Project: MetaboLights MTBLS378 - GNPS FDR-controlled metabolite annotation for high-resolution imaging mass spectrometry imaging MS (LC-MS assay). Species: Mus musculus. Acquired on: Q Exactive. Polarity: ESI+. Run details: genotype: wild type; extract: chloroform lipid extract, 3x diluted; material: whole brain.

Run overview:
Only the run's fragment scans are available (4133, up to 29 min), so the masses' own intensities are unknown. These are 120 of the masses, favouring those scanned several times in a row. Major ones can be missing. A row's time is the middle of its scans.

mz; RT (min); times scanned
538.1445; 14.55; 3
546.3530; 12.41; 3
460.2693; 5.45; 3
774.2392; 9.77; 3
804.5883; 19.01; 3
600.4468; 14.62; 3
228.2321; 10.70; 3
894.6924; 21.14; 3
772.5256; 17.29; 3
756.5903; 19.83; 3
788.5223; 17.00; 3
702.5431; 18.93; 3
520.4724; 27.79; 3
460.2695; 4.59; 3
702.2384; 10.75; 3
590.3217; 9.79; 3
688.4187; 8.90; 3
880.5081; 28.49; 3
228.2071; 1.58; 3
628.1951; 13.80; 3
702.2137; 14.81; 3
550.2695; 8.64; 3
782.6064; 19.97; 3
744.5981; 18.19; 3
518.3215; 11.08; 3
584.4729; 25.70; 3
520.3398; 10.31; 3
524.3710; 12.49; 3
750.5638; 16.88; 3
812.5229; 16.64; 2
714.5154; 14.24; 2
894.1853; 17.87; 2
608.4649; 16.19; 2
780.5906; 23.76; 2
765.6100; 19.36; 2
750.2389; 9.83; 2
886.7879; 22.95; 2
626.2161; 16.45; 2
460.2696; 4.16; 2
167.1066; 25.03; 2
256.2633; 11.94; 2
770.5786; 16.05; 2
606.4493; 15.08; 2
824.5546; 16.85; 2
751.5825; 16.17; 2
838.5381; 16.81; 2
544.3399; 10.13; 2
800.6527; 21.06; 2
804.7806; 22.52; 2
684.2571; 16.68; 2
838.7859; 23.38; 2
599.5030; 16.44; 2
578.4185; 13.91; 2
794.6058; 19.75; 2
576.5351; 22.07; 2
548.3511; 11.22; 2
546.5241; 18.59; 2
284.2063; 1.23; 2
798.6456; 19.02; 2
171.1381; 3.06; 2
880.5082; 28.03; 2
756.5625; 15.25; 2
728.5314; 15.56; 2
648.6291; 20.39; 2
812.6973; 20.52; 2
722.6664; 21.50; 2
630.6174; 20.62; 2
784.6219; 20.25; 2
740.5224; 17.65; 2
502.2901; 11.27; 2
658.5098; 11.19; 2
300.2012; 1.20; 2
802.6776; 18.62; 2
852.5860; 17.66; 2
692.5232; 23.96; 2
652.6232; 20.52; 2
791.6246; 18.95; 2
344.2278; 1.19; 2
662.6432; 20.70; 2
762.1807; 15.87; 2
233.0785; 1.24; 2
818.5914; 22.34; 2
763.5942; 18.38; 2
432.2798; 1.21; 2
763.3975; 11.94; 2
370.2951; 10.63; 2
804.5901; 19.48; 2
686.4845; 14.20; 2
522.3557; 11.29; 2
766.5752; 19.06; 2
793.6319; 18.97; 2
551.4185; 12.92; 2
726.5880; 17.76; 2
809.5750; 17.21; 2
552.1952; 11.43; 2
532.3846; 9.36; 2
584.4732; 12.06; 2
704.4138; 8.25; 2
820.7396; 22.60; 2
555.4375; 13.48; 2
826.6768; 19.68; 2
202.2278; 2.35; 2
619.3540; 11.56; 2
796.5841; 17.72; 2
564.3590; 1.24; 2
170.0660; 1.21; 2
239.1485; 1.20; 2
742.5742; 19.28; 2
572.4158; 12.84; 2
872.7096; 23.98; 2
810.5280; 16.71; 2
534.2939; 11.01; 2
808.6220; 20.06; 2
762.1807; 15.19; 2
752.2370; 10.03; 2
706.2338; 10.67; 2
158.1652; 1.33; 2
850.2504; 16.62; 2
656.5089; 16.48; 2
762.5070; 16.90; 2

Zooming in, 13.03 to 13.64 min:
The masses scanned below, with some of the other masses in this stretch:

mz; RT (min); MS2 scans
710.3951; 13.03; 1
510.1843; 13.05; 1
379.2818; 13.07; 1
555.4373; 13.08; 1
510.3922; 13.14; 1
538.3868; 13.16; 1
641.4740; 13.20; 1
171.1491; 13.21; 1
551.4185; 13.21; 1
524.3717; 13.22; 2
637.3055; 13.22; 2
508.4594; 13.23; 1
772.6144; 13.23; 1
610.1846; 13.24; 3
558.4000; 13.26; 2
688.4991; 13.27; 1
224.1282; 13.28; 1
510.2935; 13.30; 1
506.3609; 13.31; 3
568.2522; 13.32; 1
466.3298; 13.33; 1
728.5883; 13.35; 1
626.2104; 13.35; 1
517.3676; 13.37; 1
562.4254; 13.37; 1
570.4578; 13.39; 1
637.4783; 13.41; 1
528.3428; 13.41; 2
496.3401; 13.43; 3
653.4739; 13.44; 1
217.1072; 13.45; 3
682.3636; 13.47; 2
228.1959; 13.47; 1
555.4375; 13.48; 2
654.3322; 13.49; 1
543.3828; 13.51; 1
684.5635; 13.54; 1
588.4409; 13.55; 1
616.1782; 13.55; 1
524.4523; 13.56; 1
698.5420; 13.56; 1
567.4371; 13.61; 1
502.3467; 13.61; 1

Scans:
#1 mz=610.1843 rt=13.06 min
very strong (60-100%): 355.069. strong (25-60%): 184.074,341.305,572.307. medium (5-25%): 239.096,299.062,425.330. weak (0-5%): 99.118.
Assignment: Likely siloxane background ion. Confidence 0.95.

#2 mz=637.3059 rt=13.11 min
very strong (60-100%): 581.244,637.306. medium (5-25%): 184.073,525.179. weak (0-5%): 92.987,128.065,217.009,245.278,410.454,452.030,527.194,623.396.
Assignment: Ion formula probably C33H51O8P2+. Another ion of the same compound would help confirm this. Confidence 0.71.
Annotated peaks:
- 525.179 C25H35O8P2+
- 581.244 C29H43O8P2+ (C4H8 lost)
- 637.306 precursor

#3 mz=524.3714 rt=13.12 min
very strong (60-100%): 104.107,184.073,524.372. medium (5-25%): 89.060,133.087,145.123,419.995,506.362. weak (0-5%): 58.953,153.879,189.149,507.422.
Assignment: Lipid: LPC 18:0 (C26H54NO7P, [M+H]+).
Annotated peaks:
- 104.107 C5H14NO+
- 145.123 C8H17O2+
- 189.149 C10H21O3+
- 506.362 C26H53NO6P+ (H2O lost)
- 524.372 precursor

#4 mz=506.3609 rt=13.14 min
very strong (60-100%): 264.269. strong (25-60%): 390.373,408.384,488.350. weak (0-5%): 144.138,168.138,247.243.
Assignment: Probably CerP 26:1;O2, C26H52NO6P, as [M+H]+. Confidence 0.80.
Annotated peaks:
- 264.269 C18H34N+
- 408.384 C26H50NO2+ (H3PO4 lost)
- 488.350 C26H51NO5P+ (H2O lost)

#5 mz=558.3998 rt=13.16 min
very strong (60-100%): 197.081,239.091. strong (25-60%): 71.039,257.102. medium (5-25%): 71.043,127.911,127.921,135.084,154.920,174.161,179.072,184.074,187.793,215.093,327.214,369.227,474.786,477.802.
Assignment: C30H56NO8+; most likely C30H52O8 as [M+NH4]+. No structure assigned. Confidence 0.71.
Annotated peaks:
- 197.081 C10H13O4+
- 239.091 C12H15O5+
- 257.102 C12H17O6+
- 369.227 C20H33O6+

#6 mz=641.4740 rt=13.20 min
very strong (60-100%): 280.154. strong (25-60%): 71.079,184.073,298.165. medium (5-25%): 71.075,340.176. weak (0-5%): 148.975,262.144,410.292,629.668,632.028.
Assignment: Ion formula probably C35H65N2O8+. Confidence 0.53.
Annotated peaks:
- 262.144 C15H20NO3+
- 280.154 C15H22NO4+
- 298.165 C15H24NO5+
- 340.176 C17H26NO6+
- 410.292 C23H40NO5+

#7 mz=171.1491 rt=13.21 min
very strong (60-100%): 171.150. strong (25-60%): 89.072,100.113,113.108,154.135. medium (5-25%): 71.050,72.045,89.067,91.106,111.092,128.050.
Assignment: C9H19N2O+; most likely C9H18N2O as [M+H]+. No structure assigned. Confidence 0.81.
Annotated peaks:
- 71.050 C4H7O+
- 72.045 C3H6NO+ (C6H13N lost)
- 89.072 C3H9N2O+ (C6H10 lost)
- 100.113 C6H14N+ (C3H5NO lost)
- 111.092 C6H11N2+ (C3H8O lost)
- 113.108 C6H13N2+ (C3H6O lost)
- 171.150 precursor

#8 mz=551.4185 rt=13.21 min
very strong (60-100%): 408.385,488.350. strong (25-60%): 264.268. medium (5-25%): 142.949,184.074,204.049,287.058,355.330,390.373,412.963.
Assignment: Ion formula probably C28H60N2O6P+. Confidence 0.67.
Structure candidates for C28H56NO6P [M+NH4]+, most likely first:
- CCCCCCCCCCCCCC=CC(O)C(COP(=O)(O)OCC)NC(=O)CCCCCCC (in silico), p=9%
- not listed, p=91%
Annotated peaks:
- 264.268 C18H34N+
- 390.373 C26H48NO+
- 408.385 C26H50NO2+
- 488.350 C26H51NO5P+

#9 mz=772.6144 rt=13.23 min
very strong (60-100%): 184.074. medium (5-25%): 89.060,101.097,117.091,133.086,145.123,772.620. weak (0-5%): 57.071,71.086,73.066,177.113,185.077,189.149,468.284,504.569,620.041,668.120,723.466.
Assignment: Small ions: 145.123 C8H17O2+, 133.086 C6H13O3+, 117.091 C6H13O2+, 101.097 C6H13O+, 89.060 C4H9O2+.

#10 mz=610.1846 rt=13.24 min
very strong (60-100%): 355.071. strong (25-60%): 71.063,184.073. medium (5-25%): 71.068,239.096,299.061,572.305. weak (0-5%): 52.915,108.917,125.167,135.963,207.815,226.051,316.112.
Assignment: Likely siloxane background ion. This scan alone may not settle the call. Confidence 0.93.

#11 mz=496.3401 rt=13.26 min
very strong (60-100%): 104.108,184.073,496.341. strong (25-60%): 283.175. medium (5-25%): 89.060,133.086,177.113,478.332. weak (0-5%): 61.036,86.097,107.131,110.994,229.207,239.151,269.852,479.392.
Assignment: Lipid: LPC 16:0 (C24H50NO7P, [M+H]+).
Annotated peaks:
- 104.108 C5H14NO+
- 496.341 precursor

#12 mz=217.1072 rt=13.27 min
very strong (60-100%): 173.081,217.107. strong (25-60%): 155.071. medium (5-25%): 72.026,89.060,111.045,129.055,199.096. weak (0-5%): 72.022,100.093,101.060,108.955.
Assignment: [M+H]+ of C10H16O5; best candidate, uncertain: Lactone G (AA-DEG), O=C1CCCCC(=O)OCCOCCO1. This scan alone may not settle the call. Confidence 0.58.
Structure candidates for C10H16O5 [M+H]+, most likely first:
- Lactone G (AA-DEG), O=C1CCCCC(=O)OCCOCCO1, p=58%
- not listed, p=42%
Annotated peaks:
- 89.060 C4H9O2+
- 101.060 C5H9O2+
- 111.045 C6H7O2+
- 129.055 C6H9O3+ (C4H8O2 lost)
- 155.071 C8H11O3+ (C2H6O2 lost)
- 173.081 C8H13O4+ (C2H4O lost)
- 199.096 C10H15O4+ (H2O lost)
- 217.107 precursor

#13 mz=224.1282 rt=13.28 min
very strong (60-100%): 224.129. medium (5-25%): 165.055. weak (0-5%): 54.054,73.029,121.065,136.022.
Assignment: Ion formula probably C12H18NO3+. Confidence 0.88.
Annotated peaks:
- 73.029 C3H5O2+
- 121.065 C8H9O+
- 165.055 C9H9O3+ (C3H9N lost)
- 224.129 precursor

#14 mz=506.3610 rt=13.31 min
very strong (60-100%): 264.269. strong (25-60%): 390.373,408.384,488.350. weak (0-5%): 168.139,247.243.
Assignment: Probably CerP 26:1;O2, C26H52NO6P, as [M+H]+. Confidence 0.80.
Annotated peaks:
- 264.269 C18H34N+
- 408.384 C26H50NO2+ (H3PO4 lost)
- 488.350 C26H51NO5P+ (H2O lost)

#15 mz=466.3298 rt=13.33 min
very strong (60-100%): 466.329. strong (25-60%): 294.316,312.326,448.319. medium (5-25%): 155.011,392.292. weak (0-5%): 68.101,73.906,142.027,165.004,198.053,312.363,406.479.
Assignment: C23H49NO6P+; most likely C23H48NO6P as [M+H]+. No structure assigned. Confidence 0.97. Class: Glycerophospholipids.
Annotated peaks:
- 142.027 C2H9NO4P+
- 155.011 C3H8O5P+
- 294.316 C20H40N+
- 312.326 C20H42NO+
- 392.292 C20H43NO4P+ (C3H6O2 lost)
- 448.319 C23H47NO5P+ (H2O lost)
- 466.329 precursor

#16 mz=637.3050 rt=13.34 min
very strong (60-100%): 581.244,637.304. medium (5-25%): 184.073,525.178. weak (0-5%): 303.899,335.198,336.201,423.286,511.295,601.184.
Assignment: Ion formula probably C33H51O8P2+. Another ion of the same compound would help confirm this. Confidence 0.65.
Annotated peaks:
- 581.244 C29H43O8P2+ (C4H8 lost)
- 637.304 precursor

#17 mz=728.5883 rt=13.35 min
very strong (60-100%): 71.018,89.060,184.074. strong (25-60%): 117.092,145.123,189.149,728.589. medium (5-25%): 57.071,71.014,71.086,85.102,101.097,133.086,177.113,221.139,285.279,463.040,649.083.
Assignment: Small ions: 145.123 C8H17O2+, 133.086 C6H13O3+, 117.092 C6H13O2+, 101.097 C6H13O+, 89.060 C4H9O2+, 85.102 C6H13+.

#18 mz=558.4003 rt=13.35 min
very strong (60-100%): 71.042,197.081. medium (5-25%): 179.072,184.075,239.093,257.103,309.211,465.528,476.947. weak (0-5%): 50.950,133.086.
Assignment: Ion formula probably C30H56NO8+. Confidence 0.73.
Annotated peaks:
- 197.081 C10H13O4+
- 239.093 C12H15O5+
- 257.103 C12H17O6+

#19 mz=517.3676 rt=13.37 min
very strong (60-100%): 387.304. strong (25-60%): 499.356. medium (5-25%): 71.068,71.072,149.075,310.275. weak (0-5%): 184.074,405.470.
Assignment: C27H53N2O5S+; most likely C27H52N2O5S as [M+H]+. No structure assigned. Confidence 0.93.
Structure candidates for C27H52N2O5S [M+H]+, most likely first:
- CCCCCCCCCCCCCCCC(=O)SCCNC(=O)CCNC(=O)C(O)C(C)(C)CO (in silico), p=17%
- not listed, p=83%
Annotated peaks:
- 149.075 C5H13N2OS+
- 310.275 C19H36NO2+
- 387.304 C21H43N2O2S+
- 499.356 C27H51N2O4S+ (H2O lost)

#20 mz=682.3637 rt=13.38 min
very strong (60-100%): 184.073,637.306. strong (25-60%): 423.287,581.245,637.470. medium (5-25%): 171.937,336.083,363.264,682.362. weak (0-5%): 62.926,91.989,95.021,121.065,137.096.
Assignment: Losses from the precursor: C2H7N to 637.306. Formula candidates: C44H48N3O4+ 0.11.

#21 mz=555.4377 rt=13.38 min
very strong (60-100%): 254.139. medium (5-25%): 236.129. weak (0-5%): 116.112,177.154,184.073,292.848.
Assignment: Formula candidates: C31H59N2O6+ 0.15.

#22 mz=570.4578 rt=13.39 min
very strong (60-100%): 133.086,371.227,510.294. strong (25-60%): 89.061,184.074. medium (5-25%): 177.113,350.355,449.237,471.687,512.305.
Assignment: Ion formula probably C29H64NO9+. Confidence 0.59.
Structure candidates for C29H60O9 [M+NH4]+, most likely first:
- CCCCCCCCCCCCCOCCOCCOCCOCCOCCOCCOCCOCCO, p=9%
- CC(C)CCCCCCCCCCOCCOCCOCCOCCOCCOCCOCCOCCO, p=3%
- not listed, p=88%
Annotated peaks:
- 89.061 C4H9O2+
- 133.086 C6H13O3+
- 177.113 C8H17O4+
- 371.227 C16H35O9+

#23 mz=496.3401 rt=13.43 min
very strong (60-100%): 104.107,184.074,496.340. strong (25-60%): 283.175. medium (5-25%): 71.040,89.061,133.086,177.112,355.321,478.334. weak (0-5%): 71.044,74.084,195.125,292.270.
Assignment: The ion is C24H51NO7P+. Confidence 0.99.
Annotated peaks:
- 104.107 C5H14NO+
- 355.321 C22H43O3+
- 496.340 precursor

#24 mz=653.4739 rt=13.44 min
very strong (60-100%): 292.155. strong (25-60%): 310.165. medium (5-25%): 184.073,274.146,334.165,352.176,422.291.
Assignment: Ion formula probably C36H65N2O8+. Confidence 0.72.
Annotated peaks:
- 292.155 C16H22NO4+
- 310.165 C16H24NO5+
- 334.165 C18H24NO5+
- 352.176 C18H26NO6+
- 422.291 C24H40NO5+

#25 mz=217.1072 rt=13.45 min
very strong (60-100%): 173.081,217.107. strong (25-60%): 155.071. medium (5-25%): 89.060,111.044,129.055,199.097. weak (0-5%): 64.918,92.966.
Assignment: [M+H]+ of C10H16O5; best candidate, uncertain: Lactone G (AA-DEG), O=C1CCCCC(=O)OCCOCCO1. This scan alone may not settle the call. Confidence 0.58.
Structure candidates for C10H16O5 [M+H]+, most likely first:
- Lactone G (AA-DEG), O=C1CCCCC(=O)OCCOCCO1, p=58%
- not listed, p=42%
Annotated peaks:
- 89.060 C4H9O2+
- 111.044 C6H7O2+
- 129.055 C6H9O3+ (C4H8O2 lost)
- 155.071 C8H11O3+ (C2H6O2 lost)
- 173.081 C8H13O4+ (C2H4O lost)
- 199.097 C10H15O4+ (H2O lost)
- 217.107 precursor

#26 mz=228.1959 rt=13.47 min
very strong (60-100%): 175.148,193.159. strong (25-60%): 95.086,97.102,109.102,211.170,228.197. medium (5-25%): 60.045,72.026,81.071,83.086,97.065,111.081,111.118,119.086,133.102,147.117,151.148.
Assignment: The ion is C13H26NO2+. Confidence 1.00.
Annotated peaks:
- 60.045 C2H6NO+
- 81.071 C6H9+
- 83.086 C6H11+
- 95.086 C7H11+
- 97.065 C6H9O+
- 97.102 C7H13+
- 109.102 C8H13+
- 111.081 C7H11O+
- 111.118 C8H15+
- 119.086 C9H11+
- 133.102 C10H13+
- 147.117 C11H15+
- 151.148 C11H19+ (C2H7NO2 lost)
- 175.148 C13H19+ (2 H2O + NH3 lost)
- 193.159 C13H21O+ (H2O + NH3 lost)
- 211.170 C13H23O2+ (NH3 lost)
- 228.197 precursor

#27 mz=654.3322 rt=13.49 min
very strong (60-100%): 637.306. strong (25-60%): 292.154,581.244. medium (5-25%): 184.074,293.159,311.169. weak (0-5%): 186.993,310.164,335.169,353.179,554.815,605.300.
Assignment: Ion formula probably C33H54NO8P2+. This scan alone may not settle the call. Confidence 0.79.
Annotated peaks:
- 292.154 C16H22NO4+
- 581.244 C29H43O8P2+ (C4H11N lost)
- 637.306 C33H51O8P2+ (NH3 lost)

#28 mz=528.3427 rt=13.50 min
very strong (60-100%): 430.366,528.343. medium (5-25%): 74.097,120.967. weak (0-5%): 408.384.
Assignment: Lipid CerP 26:1;O2 (C26H52NO6P, [M+Na]+); chains and positions are not fixed. Confidence 0.96.
Annotated peaks:
- 74.097 C4H12N+
- 430.366 C26H49NNaO2+ (H3PO4 lost)
- 528.343 precursor

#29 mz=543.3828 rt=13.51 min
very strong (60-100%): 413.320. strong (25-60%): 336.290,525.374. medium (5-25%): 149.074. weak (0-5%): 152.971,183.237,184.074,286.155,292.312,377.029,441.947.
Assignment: C29H55N2O5S+; most likely C29H54N2O5S as [M+H]+. No structure assigned. Confidence 0.94.
Structure candidates for C29H54N2O5S [M+H]+, most likely first:
- CCCCCCCCC=CCCCCCCCC(=O)SCCNC(=O)CCNC(=O)C(O)C(C)(C)CO (in silico), p=17%
- not listed, p=83%
Annotated peaks:
- 149.074 C5H13N2OS+
- 336.290 C21H38NO2+
- 413.320 C23H45N2O2S+
- 525.374 C29H53N2O4S+ (H2O lost)

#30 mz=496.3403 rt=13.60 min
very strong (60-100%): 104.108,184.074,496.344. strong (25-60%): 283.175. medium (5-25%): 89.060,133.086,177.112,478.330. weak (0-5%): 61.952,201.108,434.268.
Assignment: [M+H]+ of LPC 16:0, C24H50NO7P (rule-based lipid annotation). The spectrum gives chain length, not branching or attachment site.
Annotated peaks:
- 104.108 C5H14NO+
- 478.330 C24H49NO6P+ (H2O lost)
- 496.344 precursor

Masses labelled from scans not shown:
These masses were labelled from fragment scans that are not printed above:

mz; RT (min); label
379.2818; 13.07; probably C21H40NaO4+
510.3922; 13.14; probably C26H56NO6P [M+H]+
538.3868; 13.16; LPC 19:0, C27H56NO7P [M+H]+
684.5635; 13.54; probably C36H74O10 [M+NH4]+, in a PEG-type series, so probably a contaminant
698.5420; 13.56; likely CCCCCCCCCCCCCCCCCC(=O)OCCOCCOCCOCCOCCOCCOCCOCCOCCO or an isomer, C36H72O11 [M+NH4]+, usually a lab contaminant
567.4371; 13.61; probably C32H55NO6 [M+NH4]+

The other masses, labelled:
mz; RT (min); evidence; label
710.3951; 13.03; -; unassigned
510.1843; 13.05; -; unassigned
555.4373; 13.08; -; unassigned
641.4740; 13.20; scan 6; tentatively C35H65N2O8+
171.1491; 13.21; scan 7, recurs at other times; probably C9H18N2O [M+H]+ (perhaps background, or a peak's tail)
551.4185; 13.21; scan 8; tentatively C28H60N2O6P+
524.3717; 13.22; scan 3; LPC 18:0, C26H54NO7P [M+H]+
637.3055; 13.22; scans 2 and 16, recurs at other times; tentatively C33H51O8P2+ (perhaps background, or a peak's tail)
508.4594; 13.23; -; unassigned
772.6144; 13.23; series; probably a PEG-type polymer or detergent, in a series 44.026 Da apart in neutral mass
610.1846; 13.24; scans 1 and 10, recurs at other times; probably a siloxane background ion (perhaps background, or a peak's tail)
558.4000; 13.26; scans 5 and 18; probably C30H52O8 [M+NH4]+
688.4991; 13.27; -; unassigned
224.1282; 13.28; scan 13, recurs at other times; tentatively C12H18NO3+ (perhaps background, or a peak's tail)
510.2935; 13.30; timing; probably [M+2Na-H]+ of the molecule that gives 466.3298 (C23H48NO6P)
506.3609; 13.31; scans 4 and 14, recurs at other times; likely CerP 26:1;O2, C26H52NO6P [M+H]+, often an added standard (perhaps background, or a peak's tail)
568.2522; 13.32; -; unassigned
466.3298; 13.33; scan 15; probably C23H48NO6P [M+H]+
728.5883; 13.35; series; probably a PEG-type polymer or detergent, in a series 44.026 Da apart in neutral mass
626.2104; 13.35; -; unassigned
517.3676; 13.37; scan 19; probably C27H52N2O5S [M+H]+
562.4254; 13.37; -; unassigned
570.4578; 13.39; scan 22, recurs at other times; tentatively C29H64NO9+ (perhaps background, or a peak's tail)
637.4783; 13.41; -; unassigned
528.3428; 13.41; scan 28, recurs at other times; CerP 26:1;O2, C26H52NO6P [M+Na]+ (perhaps background, or a peak's tail)
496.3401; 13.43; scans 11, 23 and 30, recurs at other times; LPC 16:0, C24H50NO7P [M+H]+ (perhaps background, or a peak's tail)
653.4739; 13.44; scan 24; tentatively C36H65N2O8+
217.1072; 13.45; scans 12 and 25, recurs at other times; tentatively Lactone G (AA-DEG), C10H16O5 [M+H]+, usually a lab contaminant (perhaps background, or a peak's tail)
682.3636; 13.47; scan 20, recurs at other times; unassigned (perhaps background, or a peak's tail)
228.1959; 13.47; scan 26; C13H26NO2+
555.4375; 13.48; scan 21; unassigned
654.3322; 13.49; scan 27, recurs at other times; tentatively C33H54NO8P2+ (perhaps background, or a peak's tail)
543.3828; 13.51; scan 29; probably C29H54N2O5S [M+H]+
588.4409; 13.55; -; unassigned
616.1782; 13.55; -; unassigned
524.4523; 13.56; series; probably a PEG-type polymer or detergent, in a series 44.026 Da apart in neutral mass
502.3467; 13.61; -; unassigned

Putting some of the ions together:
- At 13.33 min, 2 masses probably come from one molecule, C23H48NO6P: 466.3298 [M+H]+ and 510.2935 [M+2Na-H]+.